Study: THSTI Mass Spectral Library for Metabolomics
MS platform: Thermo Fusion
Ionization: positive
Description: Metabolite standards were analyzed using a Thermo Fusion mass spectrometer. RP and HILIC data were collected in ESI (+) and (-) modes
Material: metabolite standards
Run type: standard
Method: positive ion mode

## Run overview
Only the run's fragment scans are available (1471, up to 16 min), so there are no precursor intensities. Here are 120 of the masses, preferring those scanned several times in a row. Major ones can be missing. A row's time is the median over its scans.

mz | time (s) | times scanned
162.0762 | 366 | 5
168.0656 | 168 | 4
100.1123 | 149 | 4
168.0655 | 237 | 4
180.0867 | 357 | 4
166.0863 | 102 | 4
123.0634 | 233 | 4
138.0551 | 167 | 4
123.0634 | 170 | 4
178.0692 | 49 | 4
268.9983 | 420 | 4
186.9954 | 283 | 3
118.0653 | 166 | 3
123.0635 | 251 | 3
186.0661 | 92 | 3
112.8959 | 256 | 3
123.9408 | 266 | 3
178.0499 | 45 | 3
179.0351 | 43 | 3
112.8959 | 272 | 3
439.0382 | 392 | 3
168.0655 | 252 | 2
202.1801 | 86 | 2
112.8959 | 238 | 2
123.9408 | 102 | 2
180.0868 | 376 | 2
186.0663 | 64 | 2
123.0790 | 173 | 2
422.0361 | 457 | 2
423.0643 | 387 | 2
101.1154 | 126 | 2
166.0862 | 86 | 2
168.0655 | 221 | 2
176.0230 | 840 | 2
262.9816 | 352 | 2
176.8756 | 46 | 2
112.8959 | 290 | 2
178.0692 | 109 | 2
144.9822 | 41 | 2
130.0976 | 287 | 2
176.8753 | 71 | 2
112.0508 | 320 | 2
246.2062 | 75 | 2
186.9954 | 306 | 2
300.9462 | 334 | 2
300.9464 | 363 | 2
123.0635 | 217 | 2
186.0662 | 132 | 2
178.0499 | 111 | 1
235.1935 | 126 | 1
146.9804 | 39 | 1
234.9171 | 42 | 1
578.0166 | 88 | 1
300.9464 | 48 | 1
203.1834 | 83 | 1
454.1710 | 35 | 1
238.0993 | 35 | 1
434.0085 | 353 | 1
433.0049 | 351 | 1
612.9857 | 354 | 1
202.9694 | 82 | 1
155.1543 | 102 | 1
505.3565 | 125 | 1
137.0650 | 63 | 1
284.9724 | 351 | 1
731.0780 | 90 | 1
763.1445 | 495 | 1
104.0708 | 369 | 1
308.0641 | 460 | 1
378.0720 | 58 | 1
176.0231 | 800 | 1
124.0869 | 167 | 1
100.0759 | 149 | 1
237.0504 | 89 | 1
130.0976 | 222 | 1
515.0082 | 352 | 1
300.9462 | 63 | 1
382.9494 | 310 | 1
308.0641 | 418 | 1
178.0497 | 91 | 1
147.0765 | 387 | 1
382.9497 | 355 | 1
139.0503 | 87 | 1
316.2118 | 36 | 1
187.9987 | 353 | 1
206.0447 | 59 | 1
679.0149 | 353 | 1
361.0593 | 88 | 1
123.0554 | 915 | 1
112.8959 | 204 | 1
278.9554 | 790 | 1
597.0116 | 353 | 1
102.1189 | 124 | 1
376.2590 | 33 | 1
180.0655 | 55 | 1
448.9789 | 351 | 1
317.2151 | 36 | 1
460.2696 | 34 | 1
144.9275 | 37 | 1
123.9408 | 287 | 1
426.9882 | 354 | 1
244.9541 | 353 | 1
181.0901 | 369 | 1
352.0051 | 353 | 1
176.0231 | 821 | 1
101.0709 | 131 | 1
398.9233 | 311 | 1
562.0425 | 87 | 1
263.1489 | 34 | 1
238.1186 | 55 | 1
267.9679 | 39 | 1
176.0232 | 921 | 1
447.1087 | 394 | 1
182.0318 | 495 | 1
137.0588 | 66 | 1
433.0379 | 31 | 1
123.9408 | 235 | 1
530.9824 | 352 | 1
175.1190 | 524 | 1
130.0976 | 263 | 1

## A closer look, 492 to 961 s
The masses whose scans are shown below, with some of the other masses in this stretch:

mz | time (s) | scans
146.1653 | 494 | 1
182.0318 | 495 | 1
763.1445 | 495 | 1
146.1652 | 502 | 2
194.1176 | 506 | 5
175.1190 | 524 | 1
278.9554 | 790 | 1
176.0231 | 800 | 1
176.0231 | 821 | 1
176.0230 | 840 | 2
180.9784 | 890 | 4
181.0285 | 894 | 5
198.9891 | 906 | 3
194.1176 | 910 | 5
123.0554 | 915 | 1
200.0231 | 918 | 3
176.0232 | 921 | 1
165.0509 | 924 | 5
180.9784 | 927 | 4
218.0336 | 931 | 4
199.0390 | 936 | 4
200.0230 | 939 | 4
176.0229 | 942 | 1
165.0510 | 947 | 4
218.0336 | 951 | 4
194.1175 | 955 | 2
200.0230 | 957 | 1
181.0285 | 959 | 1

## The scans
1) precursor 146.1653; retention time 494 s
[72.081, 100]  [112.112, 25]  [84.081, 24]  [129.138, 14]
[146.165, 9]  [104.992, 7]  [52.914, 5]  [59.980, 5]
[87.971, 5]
spermidine, NCCCCNCCCN; C7H19N3, [M+H]+. No standard was run. Class: Organonitrogen compounds.
Structure candidates for C7H19N3 [M+H]+, most likely first: spermidine, NCCCCNCCCN: 0.95 | something else: 0.05
Peaks: 72.081 = C4H10N+ (loss of C3H10N2) | 129.138 = C7H17N2+ (loss of NH3) | 146.165 = C7H20N3+ precursor

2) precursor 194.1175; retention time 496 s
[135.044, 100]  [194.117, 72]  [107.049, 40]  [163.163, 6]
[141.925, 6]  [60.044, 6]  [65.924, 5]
The ion is C11H16NO2+.
Peaks: 60.044 = C2H6NO+ | 107.049 = C7H7O+ (loss of C4H9NO) | 135.044 = C8H7O2+ (loss of C3H9N) | 194.117 = C11H16NO2+ precursor

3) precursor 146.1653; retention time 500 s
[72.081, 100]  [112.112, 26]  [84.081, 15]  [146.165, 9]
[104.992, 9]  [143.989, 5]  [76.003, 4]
spermidine, NCCCCNCCCN; C7H19N3, [M+H]+. No standard was run. Class: Organonitrogen compounds.
Structure candidates for C7H19N3 [M+H]+, most likely first: spermidine, NCCCCNCCCN: 0.95 | something else: 0.05
Peaks: 72.081 = C4H10N+ (loss of C3H10N2) | 146.165 = C7H20N3+ precursor

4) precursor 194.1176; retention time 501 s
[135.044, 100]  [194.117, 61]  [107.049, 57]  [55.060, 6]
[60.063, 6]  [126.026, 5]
The ion is C11H16NO2+.
Peaks: 107.049 = C7H7O+ (loss of C4H9NO) | 135.044 = C8H7O2+ (loss of C3H9N) | 194.117 = C11H16NO2+ precursor

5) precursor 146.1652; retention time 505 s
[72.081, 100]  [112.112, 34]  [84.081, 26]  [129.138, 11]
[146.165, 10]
spermidine, NCCCCNCCCN; C7H19N3, [M+H]+. No standard was run. Class: Organonitrogen compounds.
Structure candidates for C7H19N3 [M+H]+, most likely first: spermidine, NCCCCNCCCN: 0.96 | something else: 0.04
Peaks: 72.081 = C4H10N+ (loss of C3H10N2) | 129.138 = C7H17N2+ (loss of NH3) | 146.165 = C7H20N3+ precursor

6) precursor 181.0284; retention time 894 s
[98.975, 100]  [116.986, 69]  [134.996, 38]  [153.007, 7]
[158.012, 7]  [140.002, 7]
Likely inorganic or metal-containing ion.

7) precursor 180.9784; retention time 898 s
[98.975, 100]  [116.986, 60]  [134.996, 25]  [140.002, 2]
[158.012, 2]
Likely inorganic or metal-containing ion.

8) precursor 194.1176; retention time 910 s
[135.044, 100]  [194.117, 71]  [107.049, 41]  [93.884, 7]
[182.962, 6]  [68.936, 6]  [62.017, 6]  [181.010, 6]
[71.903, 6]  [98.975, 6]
The ion is C11H16NO2+. A better scan would help confirm this.
Peaks: 107.049 = C7H7O+ (loss of C4H9NO) | 135.044 = C8H7O2+ (loss of C3H9N) | 194.117 = C11H16NO2+ precursor

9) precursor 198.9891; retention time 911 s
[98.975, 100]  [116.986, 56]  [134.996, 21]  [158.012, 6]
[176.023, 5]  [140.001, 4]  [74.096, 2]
Reads as calcium adduct ion (CaC4H8O5Na+).

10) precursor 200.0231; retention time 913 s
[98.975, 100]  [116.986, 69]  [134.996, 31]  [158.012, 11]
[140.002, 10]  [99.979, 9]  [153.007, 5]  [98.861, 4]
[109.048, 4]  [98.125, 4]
Likely inorganic or metal-containing ion.

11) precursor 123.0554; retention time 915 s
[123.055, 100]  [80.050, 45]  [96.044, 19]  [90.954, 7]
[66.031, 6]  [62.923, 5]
Tentatively Isonicotinamide, NC(=O)c1ccncc1 or a related isomer (C6H6N2O, [M+H]+).
Peaks: 80.050 = C5H6N+ (loss of HNCO) | 96.044 = C5H6NO+ (loss of HCN) | 123.055 = C6H7N2O+ precursor

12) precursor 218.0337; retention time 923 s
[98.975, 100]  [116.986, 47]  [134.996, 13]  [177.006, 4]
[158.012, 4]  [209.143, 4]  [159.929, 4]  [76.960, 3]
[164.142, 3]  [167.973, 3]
Likely inorganic or metal-containing ion.

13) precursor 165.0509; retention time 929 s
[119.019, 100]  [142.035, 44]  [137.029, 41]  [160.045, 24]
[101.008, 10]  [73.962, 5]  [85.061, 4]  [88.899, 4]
Reads as magnesium adduct ion (MgC6H9N2O2+).

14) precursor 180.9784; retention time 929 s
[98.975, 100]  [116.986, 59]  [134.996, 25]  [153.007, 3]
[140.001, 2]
Likely inorganic or metal-containing ion.

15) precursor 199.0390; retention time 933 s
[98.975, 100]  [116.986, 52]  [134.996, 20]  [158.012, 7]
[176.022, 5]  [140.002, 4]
Likely inorganic or metal-containing ion.

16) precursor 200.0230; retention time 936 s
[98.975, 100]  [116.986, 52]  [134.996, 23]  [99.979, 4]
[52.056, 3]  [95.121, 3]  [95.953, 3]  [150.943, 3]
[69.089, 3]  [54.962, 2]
Likely inorganic or metal-containing ion.

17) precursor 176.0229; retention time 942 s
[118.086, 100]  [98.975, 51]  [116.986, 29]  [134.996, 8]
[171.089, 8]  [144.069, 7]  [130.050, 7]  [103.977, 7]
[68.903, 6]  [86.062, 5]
No confident match or formula.

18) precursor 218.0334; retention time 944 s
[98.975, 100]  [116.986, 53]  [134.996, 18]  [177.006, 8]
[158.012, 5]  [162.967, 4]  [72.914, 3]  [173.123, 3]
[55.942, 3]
Likely inorganic or metal-containing ion.

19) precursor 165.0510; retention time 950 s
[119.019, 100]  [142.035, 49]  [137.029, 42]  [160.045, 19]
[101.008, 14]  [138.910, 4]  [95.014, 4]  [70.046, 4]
Reads as magnesium adduct ion (MgC6H9N2O2+).

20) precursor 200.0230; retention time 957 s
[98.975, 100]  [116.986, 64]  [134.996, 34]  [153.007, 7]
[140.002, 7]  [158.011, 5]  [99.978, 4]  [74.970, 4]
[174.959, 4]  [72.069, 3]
Likely inorganic or metal-containing ion.

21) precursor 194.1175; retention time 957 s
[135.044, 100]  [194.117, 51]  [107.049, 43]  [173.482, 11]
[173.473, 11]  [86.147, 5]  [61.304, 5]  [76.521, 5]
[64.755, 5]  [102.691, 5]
The ion is C11H16NO2+.
Peaks: 107.049 = C7H7O+ (loss of C4H9NO) | 135.044 = C8H7O2+ (loss of C3H9N) | 194.117 = C11H16NO2+ precursor

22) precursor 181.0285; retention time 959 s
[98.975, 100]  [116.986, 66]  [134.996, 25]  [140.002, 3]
Likely inorganic or metal-containing ion.

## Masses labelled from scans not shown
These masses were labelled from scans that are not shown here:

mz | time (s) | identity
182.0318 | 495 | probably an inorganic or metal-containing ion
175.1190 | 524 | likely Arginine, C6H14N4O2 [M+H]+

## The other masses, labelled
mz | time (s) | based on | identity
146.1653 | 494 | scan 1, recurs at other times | spermidine, C7H19N3 [M+H]+ (perhaps background, or a peak's tail)
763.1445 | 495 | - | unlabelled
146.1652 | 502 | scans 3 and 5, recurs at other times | spermidine, C7H19N3 [M+H]+ (perhaps background, or a peak's tail)
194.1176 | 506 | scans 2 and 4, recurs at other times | C11H16NO2+ (perhaps background, or a peak's tail)
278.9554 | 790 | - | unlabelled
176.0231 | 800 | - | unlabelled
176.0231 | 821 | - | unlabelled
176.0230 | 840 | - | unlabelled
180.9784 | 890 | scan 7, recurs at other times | probably an inorganic or metal-containing ion (perhaps background, or a peak's tail)
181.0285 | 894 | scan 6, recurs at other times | probably an inorganic or metal-containing ion (perhaps background, or a peak's tail)
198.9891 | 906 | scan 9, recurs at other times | probably a calcium adduct ion (perhaps background, or a peak's tail)
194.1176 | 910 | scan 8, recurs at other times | probably C11H16NO2+ (perhaps background, or a peak's tail)
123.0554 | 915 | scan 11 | tentatively Isonicotinamide or an isomer, C6H6N2O [M+H]+
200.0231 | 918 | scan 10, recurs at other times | probably an inorganic or metal-containing ion (perhaps background, or a peak's tail)
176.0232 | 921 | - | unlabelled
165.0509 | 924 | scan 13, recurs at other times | probably a magnesium adduct ion (perhaps background, or a peak's tail)
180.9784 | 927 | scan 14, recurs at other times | probably an inorganic or metal-containing ion (perhaps background, or a peak's tail)
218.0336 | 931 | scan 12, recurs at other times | probably an inorganic or metal-containing ion (perhaps background, or a peak's tail)
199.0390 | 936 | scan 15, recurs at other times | probably an inorganic or metal-containing ion (perhaps background, or a peak's tail)
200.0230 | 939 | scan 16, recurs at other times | probably an inorganic or metal-containing ion (perhaps background, or a peak's tail)
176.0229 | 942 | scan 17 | unlabelled
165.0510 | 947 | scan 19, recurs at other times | probably a magnesium adduct ion (perhaps background, or a peak's tail)
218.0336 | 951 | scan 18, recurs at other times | probably an inorganic or metal-containing ion (perhaps background, or a peak's tail)
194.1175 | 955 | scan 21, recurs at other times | C11H16NO2+ (perhaps background, or a peak's tail)
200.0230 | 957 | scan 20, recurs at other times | probably an inorganic or metal-containing ion (perhaps background, or a peak's tail)
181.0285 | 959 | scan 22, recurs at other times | probably an inorganic or metal-containing ion (perhaps background, or a peak's tail)